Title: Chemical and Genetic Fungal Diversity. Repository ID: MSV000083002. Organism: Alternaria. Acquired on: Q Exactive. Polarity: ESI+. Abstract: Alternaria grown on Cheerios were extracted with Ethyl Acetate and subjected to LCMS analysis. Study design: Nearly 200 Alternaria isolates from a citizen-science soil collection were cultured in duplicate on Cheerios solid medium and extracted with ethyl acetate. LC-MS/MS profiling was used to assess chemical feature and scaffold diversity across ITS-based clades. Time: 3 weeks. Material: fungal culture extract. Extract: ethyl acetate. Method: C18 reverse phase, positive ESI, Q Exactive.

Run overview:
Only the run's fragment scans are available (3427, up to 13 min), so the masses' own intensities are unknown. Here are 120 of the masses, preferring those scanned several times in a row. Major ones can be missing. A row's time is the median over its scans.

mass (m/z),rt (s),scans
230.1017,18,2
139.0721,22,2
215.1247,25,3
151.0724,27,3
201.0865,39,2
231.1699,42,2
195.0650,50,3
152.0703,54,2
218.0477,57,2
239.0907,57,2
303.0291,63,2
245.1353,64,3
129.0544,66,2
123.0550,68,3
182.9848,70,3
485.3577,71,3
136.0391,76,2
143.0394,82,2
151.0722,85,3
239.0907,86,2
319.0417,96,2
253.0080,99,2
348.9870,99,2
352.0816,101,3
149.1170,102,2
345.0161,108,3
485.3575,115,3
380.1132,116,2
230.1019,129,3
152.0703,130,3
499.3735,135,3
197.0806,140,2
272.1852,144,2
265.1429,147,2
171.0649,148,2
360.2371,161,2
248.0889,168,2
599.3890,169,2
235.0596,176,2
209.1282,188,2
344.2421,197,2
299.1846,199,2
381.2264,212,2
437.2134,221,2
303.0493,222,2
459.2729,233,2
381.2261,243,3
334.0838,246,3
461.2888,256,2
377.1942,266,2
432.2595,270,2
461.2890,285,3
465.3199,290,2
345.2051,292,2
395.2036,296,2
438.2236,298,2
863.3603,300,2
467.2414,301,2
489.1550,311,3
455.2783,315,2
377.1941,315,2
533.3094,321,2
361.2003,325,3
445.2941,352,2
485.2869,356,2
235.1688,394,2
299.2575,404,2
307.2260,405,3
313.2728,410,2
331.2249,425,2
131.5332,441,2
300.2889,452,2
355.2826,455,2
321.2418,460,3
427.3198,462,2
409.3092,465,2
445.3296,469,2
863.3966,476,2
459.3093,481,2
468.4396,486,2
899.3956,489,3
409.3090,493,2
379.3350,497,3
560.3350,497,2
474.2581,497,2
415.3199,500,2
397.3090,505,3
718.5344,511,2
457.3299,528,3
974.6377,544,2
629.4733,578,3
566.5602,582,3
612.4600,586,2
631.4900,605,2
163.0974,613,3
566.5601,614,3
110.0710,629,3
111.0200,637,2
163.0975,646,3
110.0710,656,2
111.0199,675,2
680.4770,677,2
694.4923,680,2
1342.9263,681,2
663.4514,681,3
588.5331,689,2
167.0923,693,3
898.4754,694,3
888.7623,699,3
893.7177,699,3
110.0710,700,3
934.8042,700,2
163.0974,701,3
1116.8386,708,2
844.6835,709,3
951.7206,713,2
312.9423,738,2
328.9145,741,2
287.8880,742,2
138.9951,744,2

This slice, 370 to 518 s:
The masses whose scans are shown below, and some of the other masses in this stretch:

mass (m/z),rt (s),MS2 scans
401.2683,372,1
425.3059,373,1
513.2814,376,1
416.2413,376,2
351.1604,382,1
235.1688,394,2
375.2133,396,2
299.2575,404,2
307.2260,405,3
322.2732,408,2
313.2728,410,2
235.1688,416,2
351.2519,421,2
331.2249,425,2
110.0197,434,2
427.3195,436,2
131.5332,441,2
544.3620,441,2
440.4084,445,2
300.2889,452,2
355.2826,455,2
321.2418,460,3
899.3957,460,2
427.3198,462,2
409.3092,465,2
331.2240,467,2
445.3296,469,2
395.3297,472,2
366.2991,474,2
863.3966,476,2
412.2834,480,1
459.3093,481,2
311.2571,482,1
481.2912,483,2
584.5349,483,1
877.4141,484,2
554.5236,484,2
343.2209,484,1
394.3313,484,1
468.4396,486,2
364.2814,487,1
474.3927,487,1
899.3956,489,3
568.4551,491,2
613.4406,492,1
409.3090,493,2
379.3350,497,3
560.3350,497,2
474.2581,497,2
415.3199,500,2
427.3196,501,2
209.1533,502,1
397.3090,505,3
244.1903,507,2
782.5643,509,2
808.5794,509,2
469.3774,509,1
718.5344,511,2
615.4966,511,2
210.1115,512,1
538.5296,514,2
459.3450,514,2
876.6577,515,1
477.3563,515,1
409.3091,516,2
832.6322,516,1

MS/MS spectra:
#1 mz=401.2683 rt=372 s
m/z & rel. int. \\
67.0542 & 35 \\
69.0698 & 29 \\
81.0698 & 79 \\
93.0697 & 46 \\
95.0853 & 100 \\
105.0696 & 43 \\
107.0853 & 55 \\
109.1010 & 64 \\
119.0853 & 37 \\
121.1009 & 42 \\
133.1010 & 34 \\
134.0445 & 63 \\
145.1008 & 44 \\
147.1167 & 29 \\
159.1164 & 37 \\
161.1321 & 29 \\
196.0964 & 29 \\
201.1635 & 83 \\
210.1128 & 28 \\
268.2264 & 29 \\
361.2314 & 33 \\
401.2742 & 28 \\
Likely formula C25H36O4 ([M+H]+, ion C25H37O4+). A better scan would help confirm this. Estimated probability 0.78.
Candidates for C25H36O4 [M+H]+, with the chance of each:
Ophiobolin A, CC(C)=CC1CC(C)C2(CCC3(C)CC4C(C(=O)CC4(C)O)C(C=O)=CCC32)O1 12%
other 88%
Assigned peaks:
m/z 201.1635 C15H21+
m/z 161.1321 C12H17+
m/z 159.1164 C12H15+
m/z 147.1167 C11H15+
m/z 145.1008 C11H13+
m/z 133.1010 C10H13+
m/z 119.0853 C9H11+
m/z 109.1010 C8H13+
m/z 107.0853 C8H11+
m/z 105.0696 C8H9+
m/z 95.0853 C7H11+
m/z 93.0697 C7H9+
m/z 81.0698 C6H9+
m/z 69.0698 C5H9+
m/z 67.0542 C5H7+

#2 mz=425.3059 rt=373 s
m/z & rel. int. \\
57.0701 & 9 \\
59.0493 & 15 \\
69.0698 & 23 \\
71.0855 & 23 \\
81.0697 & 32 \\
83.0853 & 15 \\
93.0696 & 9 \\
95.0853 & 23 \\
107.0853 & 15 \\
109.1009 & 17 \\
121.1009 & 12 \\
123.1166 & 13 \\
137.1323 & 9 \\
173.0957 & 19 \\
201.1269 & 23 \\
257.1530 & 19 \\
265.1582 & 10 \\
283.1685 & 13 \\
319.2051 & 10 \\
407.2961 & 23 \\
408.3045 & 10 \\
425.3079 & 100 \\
Neutral losses: H2O to 407.2961. By mass alone: 137.1323 C10H17+, 123.1166 C9H15+, 109.1009 C8H13+, 107.0853 C8H11+, 95.0853 C7H11+, 93.0696 C7H9+, 83.0853 C6H11+, 81.0697 C6H9+, 71.0855 C5H11+, 69.0698 C5H9+, 59.0493 C3H7O+, 57.0701 C4H9+. Formula: undetermined. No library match. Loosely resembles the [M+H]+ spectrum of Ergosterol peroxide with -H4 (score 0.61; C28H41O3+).

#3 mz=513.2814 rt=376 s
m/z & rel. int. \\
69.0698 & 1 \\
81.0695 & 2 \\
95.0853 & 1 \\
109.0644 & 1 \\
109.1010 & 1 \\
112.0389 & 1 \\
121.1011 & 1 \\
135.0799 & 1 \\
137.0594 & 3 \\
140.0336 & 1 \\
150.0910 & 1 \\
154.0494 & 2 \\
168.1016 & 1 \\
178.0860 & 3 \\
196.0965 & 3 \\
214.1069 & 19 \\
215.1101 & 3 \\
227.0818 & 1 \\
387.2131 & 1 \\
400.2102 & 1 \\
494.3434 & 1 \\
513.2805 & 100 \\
Tentative composition C28H42NaO7+. This ion alone may not settle the call.

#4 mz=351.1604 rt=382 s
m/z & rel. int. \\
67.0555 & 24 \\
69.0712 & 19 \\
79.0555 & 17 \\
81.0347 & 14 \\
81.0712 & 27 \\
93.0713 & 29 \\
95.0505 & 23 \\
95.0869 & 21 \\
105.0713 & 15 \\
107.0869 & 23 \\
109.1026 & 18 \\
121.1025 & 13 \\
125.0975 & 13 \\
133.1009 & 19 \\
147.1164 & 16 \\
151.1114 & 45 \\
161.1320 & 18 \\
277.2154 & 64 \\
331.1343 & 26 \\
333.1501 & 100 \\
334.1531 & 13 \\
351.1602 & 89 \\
Neutral losses: H2O to 333.1501. By mass alone: 161.1320 C12H17+, 151.1114 C10H15O+, 147.1164 C11H15+, 133.1009 C10H13+. Formula: undetermined. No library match.

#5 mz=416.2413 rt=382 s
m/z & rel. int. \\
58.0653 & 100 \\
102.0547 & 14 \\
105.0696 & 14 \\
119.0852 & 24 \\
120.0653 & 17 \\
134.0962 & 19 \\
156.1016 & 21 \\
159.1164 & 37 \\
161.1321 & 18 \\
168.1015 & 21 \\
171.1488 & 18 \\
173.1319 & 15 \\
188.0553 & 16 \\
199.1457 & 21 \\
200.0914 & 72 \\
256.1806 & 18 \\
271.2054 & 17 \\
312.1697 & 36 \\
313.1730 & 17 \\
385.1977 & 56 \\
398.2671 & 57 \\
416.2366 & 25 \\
Likely formula C24H33NO5 ([M+H]+, ion C24H34NO5+). A better scan would help confirm this. Estimated probability 0.86.
Assigned peaks:
m/z 271.2054 C19H27O+
m/z 256.1806 C18H24O+•
m/z 200.0914 C9H14NO4+
m/z 188.0553 C7H10NO5+
m/z 173.1319 C13H17+
m/z 168.1015 C9H14NO2+
m/z 161.1321 C12H17+
m/z 159.1164 C12H15+
m/z 156.1016 C8H14NO2+
m/z 134.0962 C9H12N+
m/z 120.0653 C4H10NO3+
m/z 119.0852 C9H11+
m/z 105.0696 C8H9+
m/z 102.0547 C4H8NO2+
m/z 58.0653 C3H8N+

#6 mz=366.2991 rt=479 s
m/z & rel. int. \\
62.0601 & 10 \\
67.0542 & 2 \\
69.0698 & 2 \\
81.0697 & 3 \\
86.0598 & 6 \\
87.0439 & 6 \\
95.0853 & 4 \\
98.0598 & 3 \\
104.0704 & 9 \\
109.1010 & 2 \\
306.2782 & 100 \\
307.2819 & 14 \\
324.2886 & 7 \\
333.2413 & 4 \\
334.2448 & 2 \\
Likely formula C22H39NO3 ([M+H]+, ion C22H40NO3+). Estimated probability 0.84. Likely class: Fatty Acyls.
Candidates for C22H39NO3 [M+H]+, with the chance of each:
CCCCCC=CCC=CCCCCCCCC(=O)NCCOC(C)=O (in silico) 22%
other 78%
Assigned peaks:
m/z 324.2886 C20H38NO2+
m/z 306.2782 C20H36NO+
m/z 104.0704 C4H10NO2+
m/z 87.0439 C4H7O2+
m/z 86.0598 C4H8NO+
m/z 62.0601 C2H8NO+

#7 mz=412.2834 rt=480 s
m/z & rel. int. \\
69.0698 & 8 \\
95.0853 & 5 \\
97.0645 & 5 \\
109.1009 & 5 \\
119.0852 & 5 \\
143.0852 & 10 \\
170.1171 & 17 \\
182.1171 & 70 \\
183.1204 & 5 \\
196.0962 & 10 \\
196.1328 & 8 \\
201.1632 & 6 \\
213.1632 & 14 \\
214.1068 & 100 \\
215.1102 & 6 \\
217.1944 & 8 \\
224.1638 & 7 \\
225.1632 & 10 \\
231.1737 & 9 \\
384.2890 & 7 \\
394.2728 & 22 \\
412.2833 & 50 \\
Composition C26H38NO3+; not identified further. Estimated probability 0.99.
Assigned peaks:
m/z 412.2833 precursor
m/z 394.2728 C26H36NO2+
m/z 384.2890 C25H38NO2+
m/z 231.1737 C16H23O+
m/z 225.1632 C17H21+
m/z 224.1638 C13H22NO2+
m/z 217.1944 C16H25+
m/z 213.1632 C16H21+
m/z 201.1632 C15H21+
m/z 196.1328 C11H18NO2+
m/z 196.0962 C10H14NO3+
m/z 182.1171 C10H16NO2+
m/z 170.1171 C9H16NO2+
m/z 143.0852 C11H11+
m/z 119.0852 C9H11+
m/z 109.1009 C8H13+
m/z 97.0645 C6H9O+
m/z 95.0853 C7H11+
m/z 69.0698 C5H9+

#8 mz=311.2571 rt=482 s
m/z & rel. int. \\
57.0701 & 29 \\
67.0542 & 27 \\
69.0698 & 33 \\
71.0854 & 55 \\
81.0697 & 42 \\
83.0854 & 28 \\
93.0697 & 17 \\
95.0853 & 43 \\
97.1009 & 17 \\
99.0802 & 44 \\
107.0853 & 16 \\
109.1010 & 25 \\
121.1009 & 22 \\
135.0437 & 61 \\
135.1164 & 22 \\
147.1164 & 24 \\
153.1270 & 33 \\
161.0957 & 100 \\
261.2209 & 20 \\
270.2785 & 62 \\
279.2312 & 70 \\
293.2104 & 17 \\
[M+H]+ of C19H34O3; a weak lead is S-Methoprene, COC(C)(C)CCCC(C)CC=CC(C)=CC(=O)OC(C)C or something close to it. Estimated probability 0.66.
Candidates for C19H34O3 [M+H]+, with the chance of each:
S-Methoprene, COC(C)(C)CCCC(C)CC=CC(C)=CC(=O)OC(C)C 35%
other 65%
Assigned peaks:
m/z 279.2312 C18H31O2+
m/z 261.2209 C18H29O+
m/z 161.0957 C11H13O+
m/z 153.1270 C10H17O+
m/z 147.1164 C11H15+
m/z 135.1164 C10H15+
m/z 109.1010 C8H13+
m/z 107.0853 C8H11+
m/z 99.0802 C6H11O+
m/z 97.1009 C7H13+
m/z 95.0853 C7H11+
m/z 93.0697 C7H9+
m/z 83.0854 C6H11+
m/z 81.0697 C6H9+
m/z 71.0854 C5H11+
m/z 69.0698 C5H9+
m/z 67.0542 C5H7+
m/z 57.0701 C4H9+

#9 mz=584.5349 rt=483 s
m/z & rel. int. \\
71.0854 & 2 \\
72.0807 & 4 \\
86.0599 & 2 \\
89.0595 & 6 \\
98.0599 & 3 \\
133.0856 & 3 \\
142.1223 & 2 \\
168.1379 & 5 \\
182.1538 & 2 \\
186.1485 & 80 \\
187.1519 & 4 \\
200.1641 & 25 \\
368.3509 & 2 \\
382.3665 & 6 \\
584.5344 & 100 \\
By mass alone: 168.1379 C10H18NO+, 89.0595 C4H9O2+. Formula candidates: C34H70N3O4+, score 0.15. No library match.

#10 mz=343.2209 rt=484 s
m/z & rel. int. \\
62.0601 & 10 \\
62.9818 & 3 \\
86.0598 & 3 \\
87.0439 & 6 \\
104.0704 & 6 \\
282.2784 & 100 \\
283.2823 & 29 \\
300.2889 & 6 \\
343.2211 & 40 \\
By mass alone: 104.0704 C4H10NO2+, 87.0439 C4H7O2+, 62.0601 C2H8NO+. Formula: undetermined. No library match.

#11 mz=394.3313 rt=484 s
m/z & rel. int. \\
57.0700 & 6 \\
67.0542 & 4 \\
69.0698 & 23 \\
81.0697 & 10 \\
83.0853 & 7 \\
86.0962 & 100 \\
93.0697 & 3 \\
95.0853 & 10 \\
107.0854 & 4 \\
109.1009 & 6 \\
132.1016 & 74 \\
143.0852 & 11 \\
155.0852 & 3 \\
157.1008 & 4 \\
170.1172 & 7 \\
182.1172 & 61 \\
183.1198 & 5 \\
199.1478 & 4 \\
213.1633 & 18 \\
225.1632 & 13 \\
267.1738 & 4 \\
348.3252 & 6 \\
Likely formula C24H43NO3 ([M+H]+, ion C24H44NO3+). Estimated probability 0.95.
Assigned peaks:
m/z 348.3252 C23H42NO+
m/z 213.1633 C16H21+
m/z 199.1478 C15H19+
m/z 182.1172 C10H16NO2+
m/z 170.1172 C9H16NO2+
m/z 143.0852 C11H11+
m/z 132.1016 C6H14NO2+
m/z 109.1009 C8H13+
m/z 95.0853 C7H11+
m/z 86.0962 C5H12N+
m/z 83.0853 C6H11+
m/z 81.0697 C6H9+
m/z 69.0698 C5H9+
m/z 67.0542 C5H7+
m/z 57.0700 C4H9+

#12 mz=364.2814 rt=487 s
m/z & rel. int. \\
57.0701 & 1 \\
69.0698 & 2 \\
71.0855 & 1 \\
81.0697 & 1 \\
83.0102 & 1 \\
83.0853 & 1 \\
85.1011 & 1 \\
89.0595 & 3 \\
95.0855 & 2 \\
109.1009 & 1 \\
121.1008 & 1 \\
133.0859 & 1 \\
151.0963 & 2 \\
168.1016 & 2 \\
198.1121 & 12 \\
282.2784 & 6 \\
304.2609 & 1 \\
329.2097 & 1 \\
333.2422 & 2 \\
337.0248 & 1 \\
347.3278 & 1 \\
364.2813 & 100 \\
Likely formula C20H39NO3 ([M+Na]+, ion C20H39NNaO3+). Estimated probability 0.74.
Assigned peaks:
m/z 364.2813 precursor
m/z 304.2609 C18H35NNaO+
m/z 282.2784 C18H36NO+
m/z 168.1016 C9H14NO2+
m/z 109.1009 C8H13+
m/z 95.0855 C7H11+
m/z 85.1011 C6H13+
m/z 83.0853 C6H11+
m/z 83.0102 C2H4NaO2+
m/z 81.0697 C6H9+
m/z 71.0855 C5H11+
m/z 69.0698 C5H9+
m/z 57.0701 C4H9+

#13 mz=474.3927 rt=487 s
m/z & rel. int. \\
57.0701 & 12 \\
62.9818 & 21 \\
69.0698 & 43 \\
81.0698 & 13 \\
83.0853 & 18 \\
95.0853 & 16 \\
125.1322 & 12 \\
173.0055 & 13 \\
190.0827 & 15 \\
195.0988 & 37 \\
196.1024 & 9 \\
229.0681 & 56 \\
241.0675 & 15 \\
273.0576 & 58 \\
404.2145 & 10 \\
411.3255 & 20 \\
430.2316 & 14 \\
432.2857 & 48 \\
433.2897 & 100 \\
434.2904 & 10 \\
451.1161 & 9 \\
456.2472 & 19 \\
Composition C30H52NO3+; not identified further. A better scan would help confirm this.

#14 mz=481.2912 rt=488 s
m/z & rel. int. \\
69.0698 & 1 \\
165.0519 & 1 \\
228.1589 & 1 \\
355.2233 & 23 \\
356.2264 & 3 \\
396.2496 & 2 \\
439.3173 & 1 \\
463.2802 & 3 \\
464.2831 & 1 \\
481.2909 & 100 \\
Likely formula C28H42O5 ([M+Na]+, ion C28H42NaO5+). Estimated probability 0.83.
Assigned peaks:
m/z 481.2909 precursor
m/z 463.2802 C28H40NaO4+
m/z 355.2233 C21H32NaO3+

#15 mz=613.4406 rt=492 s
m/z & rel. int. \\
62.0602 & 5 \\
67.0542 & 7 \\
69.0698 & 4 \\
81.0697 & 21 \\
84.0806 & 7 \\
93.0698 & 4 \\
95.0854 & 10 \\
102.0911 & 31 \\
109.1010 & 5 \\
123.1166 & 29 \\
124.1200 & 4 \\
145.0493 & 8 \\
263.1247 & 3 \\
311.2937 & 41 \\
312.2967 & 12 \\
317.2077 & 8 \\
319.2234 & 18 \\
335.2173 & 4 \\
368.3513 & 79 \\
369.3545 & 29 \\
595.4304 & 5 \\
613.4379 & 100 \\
Formula candidates: C33H61N2O8+, score 0.85. If right, neutral C33H60N2O8, [M+H]+. If C33H61N2O8+: assigned product ions: 595.4304 C33H59N2O7+, 368.3513 C23H46NO2+, 335.2173 C15H31N2O6+, 317.2077 C15H29N2O5+, 311.2937 C20H39O2+, 145.0493 C6H9O4+, 123.1166 C9H15+, 109.1010 C8H13+, 102.0911 C5H12NO+, 95.0854 C7H11+, 93.0698 C7H9+, 84.0806 C5H10N+, 81.0697 C6H9+, 69.0698 C5H9+, 67.0542 C5H7+, 62.0602 C2H8NO+. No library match.

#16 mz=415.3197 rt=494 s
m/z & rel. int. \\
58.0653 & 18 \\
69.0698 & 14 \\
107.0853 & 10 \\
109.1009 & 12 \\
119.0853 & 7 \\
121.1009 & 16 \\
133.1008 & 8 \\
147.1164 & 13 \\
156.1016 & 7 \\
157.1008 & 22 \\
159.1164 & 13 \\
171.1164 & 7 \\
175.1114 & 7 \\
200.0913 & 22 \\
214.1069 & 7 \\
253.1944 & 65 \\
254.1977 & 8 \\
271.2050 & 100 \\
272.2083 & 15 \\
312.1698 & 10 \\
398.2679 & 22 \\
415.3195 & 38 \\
Tentatively diosgenin, CC1CCC2(OC1)OC1CC3C4CC=C5CC(O)CCC5(C)C4CCC3(C)C1C2C (C27H42O3, [M+H]+). Estimated probability 0.53.
Candidates for C27H42O3 [M+H]+, with the chance of each:
diosgenin, CC1CCC2(OC1)OC1CC3C4CC=C5CC(O)CCC5(C)C4CCC3(C)C1C2C 53%
CC1CCC2(OC1)OC1CC3C4CC(O)C5CC=CCC5(C)C4CCC3(C)C1C2C 5%
Pseudodiosgenin, CC1=C(CCC(C)CO)OC2CC3C4CC=C5CC(O)CCC5(C)C4CCC3(C)C12 4%
other 38%
Assigned peaks:
m/z 415.3195 precursor
m/z 271.2050 C19H27O+
m/z 253.1944 C19H25+
m/z 175.1114 C12H15O+
m/z 171.1164 C13H15+
m/z 159.1164 C12H15+
m/z 157.1008 C12H13+
m/z 147.1164 C11H15+
m/z 133.1008 C10H13+
m/z 119.0853 C9H11+
m/z 109.1009 C8H13+
m/z 107.0853 C8H11+
m/z 69.0698 C5H9+

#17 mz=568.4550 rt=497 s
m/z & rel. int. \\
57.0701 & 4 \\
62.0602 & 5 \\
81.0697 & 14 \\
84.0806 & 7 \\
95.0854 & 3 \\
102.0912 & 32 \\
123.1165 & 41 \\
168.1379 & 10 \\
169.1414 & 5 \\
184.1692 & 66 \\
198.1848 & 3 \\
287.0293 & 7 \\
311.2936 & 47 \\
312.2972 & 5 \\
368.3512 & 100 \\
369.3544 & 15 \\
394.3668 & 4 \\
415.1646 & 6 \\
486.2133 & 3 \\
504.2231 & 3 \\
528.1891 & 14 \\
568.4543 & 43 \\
Tentative composition C33H62NO6+. Estimated probability 0.56.
Assigned peaks:
m/z 568.4543 precursor
m/z 394.3668 C25H48NO2+
m/z 368.3512 C23H46NO2+
m/z 311.2936 C20H39O2+
m/z 184.1692 C11H22NO+
m/z 168.1379 C10H18NO+
m/z 123.1165 C9H15+
m/z 102.0912 C5H12NO+
m/z 84.0806 C5H10N+
m/z 81.0697 C6H9+
m/z 62.0602 C2H8NO+
m/z 57.0701 C4H9+

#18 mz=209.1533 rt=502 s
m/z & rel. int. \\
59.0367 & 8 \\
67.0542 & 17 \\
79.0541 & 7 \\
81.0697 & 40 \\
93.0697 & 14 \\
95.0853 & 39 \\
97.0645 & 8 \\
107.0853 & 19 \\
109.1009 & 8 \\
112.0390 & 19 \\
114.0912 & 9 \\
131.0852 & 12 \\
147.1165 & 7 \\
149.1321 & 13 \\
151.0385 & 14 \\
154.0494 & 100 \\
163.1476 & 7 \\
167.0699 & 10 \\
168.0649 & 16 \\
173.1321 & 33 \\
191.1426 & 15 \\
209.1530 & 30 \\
Composition C13H21O2+; not identified further. Estimated probability 0.99.
Assigned peaks:
m/z 209.1530 precursor
m/z 191.1426 C13H19O+
m/z 173.1321 C13H17+
m/z 163.1476 C12H19+
m/z 149.1321 C11H17+
m/z 147.1165 C11H15+
m/z 131.0852 C10H11+
m/z 109.1009 C8H13+
m/z 107.0853 C8H11+
m/z 97.0645 C6H9O+
m/z 95.0853 C7H11+
m/z 93.0697 C7H9+
m/z 81.0697 C6H9+
m/z 79.0541 C6H7+
m/z 67.0542 C5H7+

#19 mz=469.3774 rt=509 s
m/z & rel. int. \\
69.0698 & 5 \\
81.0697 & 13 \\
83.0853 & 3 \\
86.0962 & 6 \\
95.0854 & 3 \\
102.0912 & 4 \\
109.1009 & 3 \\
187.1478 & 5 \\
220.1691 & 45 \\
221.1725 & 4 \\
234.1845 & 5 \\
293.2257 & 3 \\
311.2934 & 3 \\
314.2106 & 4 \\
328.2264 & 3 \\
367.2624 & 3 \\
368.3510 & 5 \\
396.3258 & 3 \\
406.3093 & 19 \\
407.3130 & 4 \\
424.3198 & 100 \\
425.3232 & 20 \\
Likely formula C30H48N2O2 ([M+H]+, ion C30H49N2O2+). Estimated probability 0.76.
Assigned peaks:
m/z 424.3198 C28H42NO2+
m/z 406.3093 C28H40NO+
m/z 314.2106 C20H28NO2+
m/z 234.1845 C15H24NO+
m/z 220.1691 C14H22NO+
m/z 187.1478 C14H19+
m/z 102.0912 C5H12NO+
m/z 86.0962 C5H12N+
m/z 81.0697 C6H9+
m/z 69.0698 C5H9+

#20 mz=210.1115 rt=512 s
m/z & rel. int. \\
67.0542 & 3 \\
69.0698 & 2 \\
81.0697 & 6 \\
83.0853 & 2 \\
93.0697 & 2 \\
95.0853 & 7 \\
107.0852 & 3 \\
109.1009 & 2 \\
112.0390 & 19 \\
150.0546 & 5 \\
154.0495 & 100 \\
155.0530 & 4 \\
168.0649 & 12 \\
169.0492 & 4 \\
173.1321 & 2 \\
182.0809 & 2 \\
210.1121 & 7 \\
Likely formula C11H15NO3 ([M+H]+, ion C11H16NO3+). Estimated probability 0.86.
Assigned peaks:
m/z 210.1121 precursor
m/z 168.0649 C8H10NO3+
m/z 154.0495 C7H8NO3+
m/z 150.0546 C8H8NO2+
m/z 112.0390 C5H6NO2+
m/z 95.0853 C7H11+
m/z 81.0697 C6H9+

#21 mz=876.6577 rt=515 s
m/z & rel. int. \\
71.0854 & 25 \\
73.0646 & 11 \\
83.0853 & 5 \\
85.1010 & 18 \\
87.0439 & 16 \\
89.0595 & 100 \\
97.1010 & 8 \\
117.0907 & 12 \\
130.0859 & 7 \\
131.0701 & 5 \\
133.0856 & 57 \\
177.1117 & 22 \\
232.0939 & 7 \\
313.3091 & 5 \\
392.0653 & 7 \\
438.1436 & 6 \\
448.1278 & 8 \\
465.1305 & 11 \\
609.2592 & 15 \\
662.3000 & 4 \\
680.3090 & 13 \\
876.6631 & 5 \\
[M+NH4]+ of C44H90O15; a weak lead is CCCCCCCCCCCCCCCCOCCOCCOCCOCCOCCOCCOCCOCCOCCOCCOCCOCCOCCOCCO or something close to it. Estimated probability 0.51.
Candidates for C44H90O15 [M+NH4]+, with the chance of each:
CCCCCCCCCCCCCCCCOCCOCCOCCOCCOCCOCCOCCOCCOCCOCCOCCOCCOCCOCCO 43%
other 57%
Assigned peaks:
m/z 876.6631 precursor
m/z 313.3091 C20H41O2+
m/z 177.1117 C8H17O4+
m/z 133.0856 C6H13O3+
m/z 131.0701 C6H11O3+
m/z 117.0907 C6H13O2+
m/z 97.1010 C7H13+
m/z 89.0595 C4H9O2+
m/z 87.0439 C4H7O2+
m/z 85.1010 C6H13+
m/z 83.0853 C6H11+
m/z 73.0646 C4H9O+
m/z 71.0854 C5H11+

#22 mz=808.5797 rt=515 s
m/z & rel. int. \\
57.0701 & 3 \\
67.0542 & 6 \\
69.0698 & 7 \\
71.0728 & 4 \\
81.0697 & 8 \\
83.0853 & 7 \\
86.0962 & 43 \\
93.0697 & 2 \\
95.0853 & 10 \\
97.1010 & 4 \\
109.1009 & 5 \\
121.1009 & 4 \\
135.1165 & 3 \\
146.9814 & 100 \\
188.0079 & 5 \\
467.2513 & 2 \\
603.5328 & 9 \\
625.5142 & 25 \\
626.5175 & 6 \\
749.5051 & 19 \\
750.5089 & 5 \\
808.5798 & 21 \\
Likely formula C44H84NO8P ([M+Na]+, ion C44H84NNaO8P+). Estimated probability 0.82.
Assigned peaks:
m/z 808.5798 precursor
m/z 749.5051 C41H75NaO8P+
m/z 188.0079 C4H8NNaO4P+
m/z 146.9814 C2H5NaO4P+
m/z 109.1009 C8H13+
m/z 97.1010 C7H13+
m/z 95.0853 C7H11+
m/z 86.0962 C5H12N+
m/z 83.0853 C6H11+
m/z 81.0697 C6H9+
m/z 69.0698 C5H9+
m/z 67.0542 C5H7+

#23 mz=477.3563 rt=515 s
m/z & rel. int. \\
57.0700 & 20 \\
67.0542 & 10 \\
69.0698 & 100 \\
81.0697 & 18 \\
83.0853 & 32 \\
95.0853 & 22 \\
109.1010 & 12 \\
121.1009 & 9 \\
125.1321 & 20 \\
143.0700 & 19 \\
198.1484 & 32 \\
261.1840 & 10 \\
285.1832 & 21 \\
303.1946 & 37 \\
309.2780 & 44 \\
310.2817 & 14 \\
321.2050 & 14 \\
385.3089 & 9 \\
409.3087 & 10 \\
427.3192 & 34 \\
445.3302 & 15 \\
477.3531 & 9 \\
Likely formula C29H48O5 ([M+H]+, ion C29H49O5+). Estimated probability 0.75.
Assigned peaks:
m/z 477.3531 precursor
m/z 445.3302 C28H45O4+
m/z 427.3192 C28H43O3+
m/z 409.3087 C28H41O2+
m/z 385.3089 C26H41O2+
m/z 321.2050 C19H29O4+
m/z 309.2780 C20H37O2+
m/z 303.1946 C19H27O3+
m/z 261.1840 C17H25O2+
m/z 143.0700 C7H11O3+
m/z 125.1321 C9H17+
m/z 109.1010 C8H13+
m/z 95.0853 C7H11+
m/z 83.0853 C6H11+
m/z 81.0697 C6H9+
m/z 69.0698 C5H9+
m/z 67.0542 C5H7+
m/z 57.0700 C4H9+

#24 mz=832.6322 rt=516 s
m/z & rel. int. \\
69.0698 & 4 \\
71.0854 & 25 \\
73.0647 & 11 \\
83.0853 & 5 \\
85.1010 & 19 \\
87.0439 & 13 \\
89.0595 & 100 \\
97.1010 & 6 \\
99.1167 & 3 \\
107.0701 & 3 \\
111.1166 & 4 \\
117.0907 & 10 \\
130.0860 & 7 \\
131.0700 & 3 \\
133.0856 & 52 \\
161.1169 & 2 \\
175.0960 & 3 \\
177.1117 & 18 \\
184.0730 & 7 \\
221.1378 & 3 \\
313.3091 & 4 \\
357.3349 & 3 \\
[M+NH4]+ of C42H86O14; a weak lead is CCCCCCCCCCCCCCCCOCCOCCOCCOCCOCCOCCOCCOCCOCCOCCOCCOCCOCCO or something close to it. Estimated probability 0.56.
Assigned peaks:
m/z 313.3091 C20H41O2+
m/z 177.1117 C8H17O4+
m/z 133.0856 C6H13O3+
m/z 117.0907 C6H13O2+
m/z 97.1010 C7H13+
m/z 89.0595 C4H9O2+
m/z 87.0439 C4H7O2+
m/z 85.1010 C6H13+
m/z 83.0853 C6H11+
m/z 73.0647 C4H9O+
m/z 71.0854 C5H11+
m/z 69.0698 C5H9+

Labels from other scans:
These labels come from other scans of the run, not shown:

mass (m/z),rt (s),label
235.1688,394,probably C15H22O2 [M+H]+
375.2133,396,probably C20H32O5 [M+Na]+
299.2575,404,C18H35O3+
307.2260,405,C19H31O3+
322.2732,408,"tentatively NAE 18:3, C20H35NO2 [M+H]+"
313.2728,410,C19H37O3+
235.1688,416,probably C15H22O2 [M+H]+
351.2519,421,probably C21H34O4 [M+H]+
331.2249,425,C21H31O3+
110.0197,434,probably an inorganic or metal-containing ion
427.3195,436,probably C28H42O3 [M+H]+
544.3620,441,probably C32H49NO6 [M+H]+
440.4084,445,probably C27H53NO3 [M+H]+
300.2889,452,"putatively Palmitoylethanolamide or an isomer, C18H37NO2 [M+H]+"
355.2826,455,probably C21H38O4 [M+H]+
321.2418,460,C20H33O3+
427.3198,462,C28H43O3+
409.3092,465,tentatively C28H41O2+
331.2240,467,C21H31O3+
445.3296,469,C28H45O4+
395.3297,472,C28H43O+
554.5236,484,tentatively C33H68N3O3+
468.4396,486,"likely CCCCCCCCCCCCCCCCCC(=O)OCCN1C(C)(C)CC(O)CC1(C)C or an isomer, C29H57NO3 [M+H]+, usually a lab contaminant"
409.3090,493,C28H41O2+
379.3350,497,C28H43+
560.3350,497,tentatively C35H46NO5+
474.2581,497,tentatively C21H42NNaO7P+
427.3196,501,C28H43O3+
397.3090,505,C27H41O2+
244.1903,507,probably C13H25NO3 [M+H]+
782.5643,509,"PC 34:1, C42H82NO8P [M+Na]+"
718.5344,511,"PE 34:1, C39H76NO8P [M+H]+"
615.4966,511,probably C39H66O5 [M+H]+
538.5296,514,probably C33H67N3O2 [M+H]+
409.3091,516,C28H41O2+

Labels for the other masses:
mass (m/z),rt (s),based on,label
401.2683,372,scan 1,probably C25H36O4 [M+H]+
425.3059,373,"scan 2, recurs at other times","no label (perhaps background, or a peak's tail)"
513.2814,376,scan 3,tentatively C28H42NaO7+
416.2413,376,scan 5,probably C24H33NO5 [M+H]+
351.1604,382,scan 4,no label
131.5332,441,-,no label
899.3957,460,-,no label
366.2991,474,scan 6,probably C22H39NO3 [M+H]+
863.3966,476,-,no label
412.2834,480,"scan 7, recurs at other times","C26H38NO3+ (perhaps background, or a peak's tail)"
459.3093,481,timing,probably [M+H]+ of the molecule that gives 481.2912 (C28H42O5)
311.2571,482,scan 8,"tentatively S-Methoprene or an isomer, C19H34O3 [M+H]+"
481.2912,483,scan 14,probably C28H42O5 [M+Na]+
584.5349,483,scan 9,no label
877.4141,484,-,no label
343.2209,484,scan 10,no label
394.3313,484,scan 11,probably C24H43NO3 [M+H]+
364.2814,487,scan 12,probably C20H39NO3 [M+Na]+
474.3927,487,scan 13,probably C30H52NO3+
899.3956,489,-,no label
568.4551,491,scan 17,tentatively C33H62NO6+
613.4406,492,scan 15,no label
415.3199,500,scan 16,"tentatively diosgenin, C27H42O3 [M+H]+"
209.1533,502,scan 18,C13H21O2+
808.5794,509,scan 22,probably C44H84NO8P [M+Na]+
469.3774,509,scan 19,probably C30H48N2O2 [M+H]+
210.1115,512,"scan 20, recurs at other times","probably C11H15NO3 [M+H]+ (perhaps background, or a peak's tail)"
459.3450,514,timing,probably [M+H-H2O]+ of the molecule that gives 477.3563 (C29H48O5)
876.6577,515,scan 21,"tentatively CCCCCCCCCCCCCCCCOCCOCCOCCOCCOCCOCCOCCOCCOCCOCCOCCOCCOCCOCCO or an isomer, C44H90O15 [M+NH4]+, usually a lab contaminant"
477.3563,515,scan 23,probably C29H48O5 [M+H]+
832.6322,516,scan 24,"tentatively CCCCCCCCCCCCCCCCOCCOCCOCCOCCOCCOCCOCCOCCOCCOCCOCCOCCOCCO or an isomer, C42H86O14 [M+NH4]+, usually a lab contaminant"

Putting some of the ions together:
- At 483 s, 2 masses probably come from one molecule, C28H42O5: 481.2912 [M+Na]+ and 459.3093 [M+H]+.
- At 515 s, 2 masses probably come from one molecule, C29H48O5: 477.3563 [M+H]+ and 459.3450 [M+H-H2O]+.